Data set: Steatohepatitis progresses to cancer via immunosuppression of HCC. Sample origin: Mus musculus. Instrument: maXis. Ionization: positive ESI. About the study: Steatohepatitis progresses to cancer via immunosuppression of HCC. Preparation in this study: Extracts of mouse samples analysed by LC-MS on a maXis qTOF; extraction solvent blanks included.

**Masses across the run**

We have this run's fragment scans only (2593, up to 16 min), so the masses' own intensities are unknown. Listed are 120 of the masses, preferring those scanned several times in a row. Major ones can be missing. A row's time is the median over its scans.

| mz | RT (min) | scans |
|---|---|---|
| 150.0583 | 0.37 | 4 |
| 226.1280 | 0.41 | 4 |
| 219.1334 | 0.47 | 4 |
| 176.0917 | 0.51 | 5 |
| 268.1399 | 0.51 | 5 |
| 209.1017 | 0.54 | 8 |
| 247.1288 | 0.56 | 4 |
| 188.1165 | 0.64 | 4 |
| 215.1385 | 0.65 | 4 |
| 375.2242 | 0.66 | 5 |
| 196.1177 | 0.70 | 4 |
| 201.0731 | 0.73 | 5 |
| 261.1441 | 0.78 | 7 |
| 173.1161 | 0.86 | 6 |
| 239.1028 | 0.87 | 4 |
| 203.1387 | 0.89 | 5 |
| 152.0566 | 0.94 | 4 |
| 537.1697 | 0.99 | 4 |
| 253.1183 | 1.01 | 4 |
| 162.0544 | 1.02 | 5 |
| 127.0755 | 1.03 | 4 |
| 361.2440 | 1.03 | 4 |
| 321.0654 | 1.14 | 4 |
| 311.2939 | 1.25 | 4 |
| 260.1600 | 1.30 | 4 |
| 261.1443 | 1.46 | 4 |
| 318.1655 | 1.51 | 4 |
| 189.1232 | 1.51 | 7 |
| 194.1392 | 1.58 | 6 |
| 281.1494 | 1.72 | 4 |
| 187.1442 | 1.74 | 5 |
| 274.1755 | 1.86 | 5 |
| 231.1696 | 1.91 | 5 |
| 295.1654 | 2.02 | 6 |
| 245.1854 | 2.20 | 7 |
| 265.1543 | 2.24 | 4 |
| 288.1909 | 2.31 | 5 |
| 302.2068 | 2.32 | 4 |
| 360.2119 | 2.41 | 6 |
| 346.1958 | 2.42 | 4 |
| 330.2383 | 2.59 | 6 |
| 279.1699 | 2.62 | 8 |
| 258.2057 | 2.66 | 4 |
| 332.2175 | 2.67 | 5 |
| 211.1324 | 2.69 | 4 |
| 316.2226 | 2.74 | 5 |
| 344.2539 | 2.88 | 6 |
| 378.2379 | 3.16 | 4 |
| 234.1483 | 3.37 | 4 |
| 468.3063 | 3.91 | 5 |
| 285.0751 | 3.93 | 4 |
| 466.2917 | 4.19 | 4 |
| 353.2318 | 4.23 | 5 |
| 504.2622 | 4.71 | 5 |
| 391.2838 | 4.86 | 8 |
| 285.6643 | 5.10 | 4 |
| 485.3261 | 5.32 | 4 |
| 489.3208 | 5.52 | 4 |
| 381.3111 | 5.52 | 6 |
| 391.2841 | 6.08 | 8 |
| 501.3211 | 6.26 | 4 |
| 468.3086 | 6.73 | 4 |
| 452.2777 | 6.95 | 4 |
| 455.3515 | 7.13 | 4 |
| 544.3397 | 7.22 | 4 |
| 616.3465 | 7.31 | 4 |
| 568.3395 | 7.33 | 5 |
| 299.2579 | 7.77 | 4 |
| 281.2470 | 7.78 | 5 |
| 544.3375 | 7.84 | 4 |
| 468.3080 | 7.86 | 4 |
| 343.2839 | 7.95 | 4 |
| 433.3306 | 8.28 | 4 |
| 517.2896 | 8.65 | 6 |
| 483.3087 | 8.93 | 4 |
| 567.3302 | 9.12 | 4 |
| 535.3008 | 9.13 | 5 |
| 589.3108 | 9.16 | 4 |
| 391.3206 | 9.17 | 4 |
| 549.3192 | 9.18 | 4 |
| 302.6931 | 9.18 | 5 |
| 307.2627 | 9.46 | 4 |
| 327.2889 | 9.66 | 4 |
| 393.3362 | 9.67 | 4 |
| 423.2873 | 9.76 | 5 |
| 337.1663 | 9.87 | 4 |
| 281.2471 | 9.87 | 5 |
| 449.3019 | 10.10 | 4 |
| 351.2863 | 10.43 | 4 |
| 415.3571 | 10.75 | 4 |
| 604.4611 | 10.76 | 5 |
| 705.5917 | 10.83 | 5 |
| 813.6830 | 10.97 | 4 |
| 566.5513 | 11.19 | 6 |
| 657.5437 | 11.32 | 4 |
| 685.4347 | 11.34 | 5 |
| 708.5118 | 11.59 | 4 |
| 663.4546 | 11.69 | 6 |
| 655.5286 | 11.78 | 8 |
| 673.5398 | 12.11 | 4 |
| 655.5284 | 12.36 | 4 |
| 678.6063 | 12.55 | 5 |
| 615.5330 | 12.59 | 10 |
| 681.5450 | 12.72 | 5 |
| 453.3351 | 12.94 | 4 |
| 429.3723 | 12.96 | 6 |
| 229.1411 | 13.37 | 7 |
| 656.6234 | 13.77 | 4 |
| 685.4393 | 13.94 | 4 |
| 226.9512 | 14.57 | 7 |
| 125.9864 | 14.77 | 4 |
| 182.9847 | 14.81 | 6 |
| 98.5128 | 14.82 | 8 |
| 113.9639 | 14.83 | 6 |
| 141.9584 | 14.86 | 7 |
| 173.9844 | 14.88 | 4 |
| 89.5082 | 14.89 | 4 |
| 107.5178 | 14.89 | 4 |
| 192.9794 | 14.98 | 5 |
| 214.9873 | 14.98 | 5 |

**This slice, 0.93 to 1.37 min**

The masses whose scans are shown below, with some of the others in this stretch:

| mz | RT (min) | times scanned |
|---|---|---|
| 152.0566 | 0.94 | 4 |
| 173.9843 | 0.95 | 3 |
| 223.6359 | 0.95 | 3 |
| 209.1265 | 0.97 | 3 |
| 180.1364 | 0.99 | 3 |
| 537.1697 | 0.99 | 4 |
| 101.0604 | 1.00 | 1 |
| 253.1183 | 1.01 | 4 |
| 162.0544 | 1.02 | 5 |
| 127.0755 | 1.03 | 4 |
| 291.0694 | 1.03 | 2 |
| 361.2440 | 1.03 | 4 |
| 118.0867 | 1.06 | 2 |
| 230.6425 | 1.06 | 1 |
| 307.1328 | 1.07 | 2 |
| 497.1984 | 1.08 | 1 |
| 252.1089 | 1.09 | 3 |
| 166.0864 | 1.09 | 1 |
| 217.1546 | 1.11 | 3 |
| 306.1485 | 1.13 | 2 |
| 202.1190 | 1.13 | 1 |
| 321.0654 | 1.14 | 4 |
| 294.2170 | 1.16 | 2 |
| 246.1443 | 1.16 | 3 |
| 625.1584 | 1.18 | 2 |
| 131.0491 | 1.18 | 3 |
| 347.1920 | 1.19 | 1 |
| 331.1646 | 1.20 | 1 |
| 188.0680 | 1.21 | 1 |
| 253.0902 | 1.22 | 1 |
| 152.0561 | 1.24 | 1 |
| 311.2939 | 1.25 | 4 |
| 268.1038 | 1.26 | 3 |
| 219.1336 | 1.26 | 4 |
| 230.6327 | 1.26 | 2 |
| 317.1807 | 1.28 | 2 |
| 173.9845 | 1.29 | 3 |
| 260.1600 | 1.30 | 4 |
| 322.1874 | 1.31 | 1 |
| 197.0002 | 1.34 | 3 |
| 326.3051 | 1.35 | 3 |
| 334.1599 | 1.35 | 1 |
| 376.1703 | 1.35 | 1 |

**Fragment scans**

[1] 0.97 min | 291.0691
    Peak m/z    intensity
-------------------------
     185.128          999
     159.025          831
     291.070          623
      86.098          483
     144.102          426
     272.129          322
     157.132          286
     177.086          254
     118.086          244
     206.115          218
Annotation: Ion formula probably C10H12N4NaO5+. This ion alone may not settle the call.

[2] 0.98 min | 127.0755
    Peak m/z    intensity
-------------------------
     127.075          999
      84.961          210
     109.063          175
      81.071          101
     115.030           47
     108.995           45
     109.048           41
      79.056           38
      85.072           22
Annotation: Ion formula probably C7H11O2+. The call may need more than this one scan.

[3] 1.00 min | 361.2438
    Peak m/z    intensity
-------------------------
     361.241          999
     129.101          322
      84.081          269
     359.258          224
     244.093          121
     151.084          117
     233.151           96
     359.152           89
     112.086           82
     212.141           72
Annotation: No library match. No formula scored well. By mass alone: 112.086 C5H10N3+, 84.081 C5H10N+.

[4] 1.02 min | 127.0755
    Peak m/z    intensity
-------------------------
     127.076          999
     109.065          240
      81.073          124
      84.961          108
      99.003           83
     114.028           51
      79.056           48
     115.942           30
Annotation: Ion formula probably C7H11O2+. The call may need more than this one scan.

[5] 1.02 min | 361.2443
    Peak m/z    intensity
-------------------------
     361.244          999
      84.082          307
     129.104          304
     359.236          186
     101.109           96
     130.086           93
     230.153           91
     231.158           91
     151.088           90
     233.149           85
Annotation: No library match. No formula scored well. By mass alone: 130.086 C6H12NO2+.

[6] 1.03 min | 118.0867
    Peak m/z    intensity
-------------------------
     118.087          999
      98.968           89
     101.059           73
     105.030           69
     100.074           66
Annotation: Ion formula probably C5H12NO2+. A better scan would help confirm this.

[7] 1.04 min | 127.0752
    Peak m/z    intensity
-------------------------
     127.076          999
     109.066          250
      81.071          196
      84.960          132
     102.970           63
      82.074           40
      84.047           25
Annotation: Ion formula probably C7H11O2+. The call may need more than this one scan.

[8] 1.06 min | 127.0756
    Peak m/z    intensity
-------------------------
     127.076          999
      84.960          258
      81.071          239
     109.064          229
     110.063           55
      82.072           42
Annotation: Ion formula probably C7H11O2+. The call may need more than this one scan.

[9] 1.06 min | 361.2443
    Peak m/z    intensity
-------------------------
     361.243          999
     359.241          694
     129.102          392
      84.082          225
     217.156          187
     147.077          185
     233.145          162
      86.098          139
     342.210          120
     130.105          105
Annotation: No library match. No formula scored well. By mass alone: 147.077 C5H11N2O3+.

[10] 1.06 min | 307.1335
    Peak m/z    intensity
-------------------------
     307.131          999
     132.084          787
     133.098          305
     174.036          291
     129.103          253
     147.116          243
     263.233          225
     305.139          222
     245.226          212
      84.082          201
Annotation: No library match. No formula scored well. By mass alone: 129.103 C6H13N2O+.

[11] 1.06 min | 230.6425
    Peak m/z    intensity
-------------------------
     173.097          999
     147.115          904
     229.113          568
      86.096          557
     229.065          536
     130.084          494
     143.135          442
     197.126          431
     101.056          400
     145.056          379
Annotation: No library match. No formula scored well.

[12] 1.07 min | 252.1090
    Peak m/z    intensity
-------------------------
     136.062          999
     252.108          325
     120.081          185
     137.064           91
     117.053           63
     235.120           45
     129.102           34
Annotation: C10H14N5O3+; most likely C10H13N5O3 as [M+H]+. No structure assigned. A better scan would help confirm this.
Annotated peaks:
  120.081 C8H10N+
  136.062 C5H6N5+
  252.108 precursor
Possible structures for C10H13N5O3 [M+H]+ (probability):
  cordycepin, Nc1ncnc2c1ncn2C1OC(CO)CC1O 23%
  5'-deoxyadenosine, CC1OC(n2cnc3c(N)ncnc32)C(O)C1O 6%
  Oxetanocin A, Nc1ncnc2c1ncn2C1OC(CO)C1CO 5%
  not listed 66%

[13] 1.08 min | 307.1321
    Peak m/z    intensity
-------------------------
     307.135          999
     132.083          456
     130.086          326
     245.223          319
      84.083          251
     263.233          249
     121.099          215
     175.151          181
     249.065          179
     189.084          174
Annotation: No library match. No formula scored well. By mass alone: 130.086 C6H12NO2+.

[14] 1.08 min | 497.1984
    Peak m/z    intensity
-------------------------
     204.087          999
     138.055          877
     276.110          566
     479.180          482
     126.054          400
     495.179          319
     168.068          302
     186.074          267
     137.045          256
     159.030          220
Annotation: C19H33N2O13+; most likely C19H32N2O13 as [M+H]+. No structure assigned. Likely class: Organooxygen compounds.
Annotated peaks:
  137.045 C4H9O5+
  138.055 C7H8NO2+
  159.030 C6H7O5+
  168.068 C11H8N2+•
  204.087 C8H14NO5+
Possible structures for C19H32N2O13 [M+H]+ (probability):
  beta-MurNAc-(1->4)-GlcpNAc, CC(=O)NC1C(O)OC(CO)C(OC2OC(CO)C(O)C(OC(C)C(=O)O)C2NC(C)=O)C1O 31%
  (NAG)(NAM)-None, CC(=O)NC1C(OC2C(CO)OC(O)C(NC(C)=O)C2OC(C)C(=O)O)OC(CO)C(O)C1O 25%
  not listed 44%

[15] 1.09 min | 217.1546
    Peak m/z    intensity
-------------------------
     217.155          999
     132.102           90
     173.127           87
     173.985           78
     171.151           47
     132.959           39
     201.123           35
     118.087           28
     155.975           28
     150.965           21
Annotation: Composition C10H21N2O3+; not identified further. A better scan would help confirm this.

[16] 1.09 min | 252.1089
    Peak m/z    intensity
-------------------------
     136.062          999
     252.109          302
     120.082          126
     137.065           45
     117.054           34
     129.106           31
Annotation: C10H14N5O3+; most likely C10H13N5O3 as [M+H]+. No structure assigned. A better scan would help confirm this.
Annotated peaks:
  136.062 C5H6N5+
  252.109 precursor

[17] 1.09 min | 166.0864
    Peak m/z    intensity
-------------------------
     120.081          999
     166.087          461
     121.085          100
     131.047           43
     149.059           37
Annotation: Ion formula probably C9H12NO2+. A better scan would help confirm this.
Annotated peaks:
  120.081 C8H10N+
  166.087 precursor
Possible structures (probability):
  Cinnamic acid, O=C(O)C=Cc1ccccc1 as [M+NH4]+ 24%
  Phenylalanine, NC(Cc1ccccc1)C(=O)O as [M+H]+ 6%
  not listed 70%

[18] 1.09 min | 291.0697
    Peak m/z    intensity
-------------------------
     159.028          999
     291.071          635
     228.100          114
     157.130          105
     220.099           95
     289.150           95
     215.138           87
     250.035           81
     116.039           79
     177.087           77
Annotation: Ion formula probably C10H12N4NaO5+.
Annotated peaks:
  159.028 C5H4N4NaO+
  291.071 precursor
Possible structures for C10H12N4O5 [M+Na]+ (probability):
  Inosine, O=c1nc[nH]c2c1ncn2C1OC(CO)C(O)C1O 35%
  not listed 65%

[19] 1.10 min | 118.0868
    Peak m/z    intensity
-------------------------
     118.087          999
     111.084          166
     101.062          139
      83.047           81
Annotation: Ion formula probably C5H12NO2+. A better scan would help confirm this.

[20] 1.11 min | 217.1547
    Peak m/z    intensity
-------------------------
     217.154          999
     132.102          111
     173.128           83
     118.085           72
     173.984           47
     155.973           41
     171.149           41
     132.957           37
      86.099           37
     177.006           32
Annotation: Ion formula probably C10H21N2O3+. A better scan would help confirm this.

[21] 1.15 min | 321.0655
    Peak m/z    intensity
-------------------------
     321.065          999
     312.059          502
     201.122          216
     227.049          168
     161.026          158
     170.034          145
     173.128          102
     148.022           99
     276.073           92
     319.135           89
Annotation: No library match. No formula scored well.

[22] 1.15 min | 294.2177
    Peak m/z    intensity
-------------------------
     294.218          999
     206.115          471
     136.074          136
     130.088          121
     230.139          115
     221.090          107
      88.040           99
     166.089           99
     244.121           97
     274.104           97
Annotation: Ion formula probably C16H28N3O2+. A better scan would help confirm this.

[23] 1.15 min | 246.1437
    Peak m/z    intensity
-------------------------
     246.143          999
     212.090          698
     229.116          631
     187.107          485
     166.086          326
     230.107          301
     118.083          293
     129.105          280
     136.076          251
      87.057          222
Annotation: Ion formula probably C10H20N3O4+. A better scan would help confirm this.

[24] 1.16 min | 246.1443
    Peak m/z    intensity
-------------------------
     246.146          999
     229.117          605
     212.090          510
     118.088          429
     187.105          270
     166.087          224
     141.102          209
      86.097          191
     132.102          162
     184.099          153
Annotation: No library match. No formula scored well. Losses from the precursor: NH3 to 229.117. By mass alone: 141.102 C7H13N2O+, 132.102 C6H14NO2+, 86.097 C5H12N+.

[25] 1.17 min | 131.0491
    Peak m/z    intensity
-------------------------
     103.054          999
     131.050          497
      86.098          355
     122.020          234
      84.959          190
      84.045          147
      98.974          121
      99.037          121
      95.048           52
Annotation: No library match. No formula scored well. Losses from the precursor: CO to 103.054. By mass alone: 103.054 C8H7+.

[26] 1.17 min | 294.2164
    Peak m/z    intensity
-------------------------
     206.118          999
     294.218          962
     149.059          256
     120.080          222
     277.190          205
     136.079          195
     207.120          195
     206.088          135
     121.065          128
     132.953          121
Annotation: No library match. No formula scored well. Losses from the precursor: NH3 to 277.190. By mass alone: 121.065 C8H9O+.

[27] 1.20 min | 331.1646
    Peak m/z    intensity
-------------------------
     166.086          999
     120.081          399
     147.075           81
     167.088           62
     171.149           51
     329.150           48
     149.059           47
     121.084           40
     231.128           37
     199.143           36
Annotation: Composition C18H23N2O4+; not identified further.
Annotated peaks:
  120.081 C8H10N+
  149.059 C9H9O2+
  166.086 C9H12NO2+

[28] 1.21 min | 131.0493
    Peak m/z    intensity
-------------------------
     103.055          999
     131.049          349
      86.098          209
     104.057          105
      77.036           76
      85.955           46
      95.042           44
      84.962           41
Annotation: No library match. No formula scored well. Losses from the precursor: CO to 103.055. By mass alone: 103.055 C8H7+.

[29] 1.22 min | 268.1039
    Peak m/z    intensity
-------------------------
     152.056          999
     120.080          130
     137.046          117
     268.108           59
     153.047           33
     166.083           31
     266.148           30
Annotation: C10H14N5O4+; most likely C10H13N5O4 as [M+H]+. No structure assigned.
Annotated peaks:
  137.046 C5H5N4O+
  152.056 C5H6N5O+

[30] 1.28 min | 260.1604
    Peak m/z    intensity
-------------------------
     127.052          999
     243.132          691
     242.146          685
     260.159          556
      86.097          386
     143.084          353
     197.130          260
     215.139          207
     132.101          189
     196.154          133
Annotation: Ion formula probably C11H22N3O4+.

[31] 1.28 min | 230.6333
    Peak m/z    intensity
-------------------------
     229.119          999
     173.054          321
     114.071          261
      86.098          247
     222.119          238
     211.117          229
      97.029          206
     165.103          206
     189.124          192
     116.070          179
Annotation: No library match. No formula scored well.

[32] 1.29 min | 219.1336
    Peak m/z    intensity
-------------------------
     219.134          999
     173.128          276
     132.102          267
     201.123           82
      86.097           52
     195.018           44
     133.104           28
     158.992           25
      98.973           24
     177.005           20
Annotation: C9H19N2O4+; most likely C9H18N2O4 as [M+H]+. No structure assigned.
Annotated peaks:
  86.097 C5H12N+
  132.102 C6H14NO2+
  173.128 C8H17N2O2+
  201.123 C9H17N2O3+
  219.134 precursor
Possible structures for C9H18N2O4 [M+H]+ (probability):
  Serylleucine, CC(C)CC(NC(=O)C(N)CO)C(=O)O 34%
  Ser-Ile, CCC(C)C(NC(=O)C(N)CO)C(=O)O 9%
  not listed 57%

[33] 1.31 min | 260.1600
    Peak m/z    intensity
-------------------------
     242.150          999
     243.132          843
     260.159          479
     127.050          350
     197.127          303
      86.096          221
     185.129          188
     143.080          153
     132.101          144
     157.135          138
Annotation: C11H22N3O4+; most likely C11H21N3O4 as [M+H]+. No structure assigned.
Annotated peaks:
  86.096 C5H12N+
  127.050 C5H7N2O2+
  132.101 C6H14NO2+
  185.129 C9H17N2O2+
  197.127 C10H17N2O2+
  242.150 C11H20N3O3+
  260.159 precursor

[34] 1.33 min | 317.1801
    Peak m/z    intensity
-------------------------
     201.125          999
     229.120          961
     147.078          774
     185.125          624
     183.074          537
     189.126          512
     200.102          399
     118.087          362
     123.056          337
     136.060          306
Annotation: Ion formula probably C13H25N4O5+. A better scan would help confirm this.

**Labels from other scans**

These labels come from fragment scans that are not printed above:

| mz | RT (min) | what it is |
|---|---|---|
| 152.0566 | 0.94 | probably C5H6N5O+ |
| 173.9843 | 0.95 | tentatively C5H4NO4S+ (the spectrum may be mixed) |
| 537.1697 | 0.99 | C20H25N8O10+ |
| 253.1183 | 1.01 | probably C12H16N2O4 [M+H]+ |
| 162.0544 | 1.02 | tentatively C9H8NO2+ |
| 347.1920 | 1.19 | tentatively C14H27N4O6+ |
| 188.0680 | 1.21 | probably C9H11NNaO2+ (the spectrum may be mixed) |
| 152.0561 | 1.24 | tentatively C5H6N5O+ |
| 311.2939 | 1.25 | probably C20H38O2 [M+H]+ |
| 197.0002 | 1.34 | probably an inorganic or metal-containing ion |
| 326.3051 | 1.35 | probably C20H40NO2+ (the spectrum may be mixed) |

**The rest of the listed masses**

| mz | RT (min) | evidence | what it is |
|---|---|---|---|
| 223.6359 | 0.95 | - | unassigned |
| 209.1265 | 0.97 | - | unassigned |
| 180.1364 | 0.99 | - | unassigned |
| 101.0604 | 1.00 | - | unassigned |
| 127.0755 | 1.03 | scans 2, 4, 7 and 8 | tentatively C7H11O2+ |
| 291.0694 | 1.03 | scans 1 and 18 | tentatively C10H12N4NaO5+ |
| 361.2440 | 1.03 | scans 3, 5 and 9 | unassigned |
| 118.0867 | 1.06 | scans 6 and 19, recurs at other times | tentatively C5H12NO2+ (perhaps background, or a peak's tail) |
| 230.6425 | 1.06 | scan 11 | unassigned |
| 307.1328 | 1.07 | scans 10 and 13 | unassigned |
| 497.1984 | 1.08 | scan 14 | probably C19H32N2O13 [M+H]+ |
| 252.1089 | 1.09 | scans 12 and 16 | probably C10H13N5O3 [M+H]+ |
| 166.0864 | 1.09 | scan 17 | tentatively C9H12NO2+ |
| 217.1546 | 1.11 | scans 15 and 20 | probably C10H21N2O3+ |
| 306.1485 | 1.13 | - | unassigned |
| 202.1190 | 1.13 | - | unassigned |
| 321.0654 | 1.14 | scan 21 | unassigned |
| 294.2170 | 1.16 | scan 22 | tentatively C16H28N3O2+ |
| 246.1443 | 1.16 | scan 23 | tentatively C10H20N3O4+ |
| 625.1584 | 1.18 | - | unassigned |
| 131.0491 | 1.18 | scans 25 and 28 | unassigned |
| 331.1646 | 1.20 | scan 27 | C18H23N2O4+ |
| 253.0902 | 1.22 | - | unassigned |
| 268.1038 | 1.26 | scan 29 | probably C10H13N5O4 [M+H]+ |
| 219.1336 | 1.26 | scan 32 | probably C9H18N2O4 [M+H]+ |
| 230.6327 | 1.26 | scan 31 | unassigned |
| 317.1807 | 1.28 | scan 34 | tentatively C13H25N4O5+ |
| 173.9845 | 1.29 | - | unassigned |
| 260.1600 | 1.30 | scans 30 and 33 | probably C11H21N3O4 [M+H]+ |
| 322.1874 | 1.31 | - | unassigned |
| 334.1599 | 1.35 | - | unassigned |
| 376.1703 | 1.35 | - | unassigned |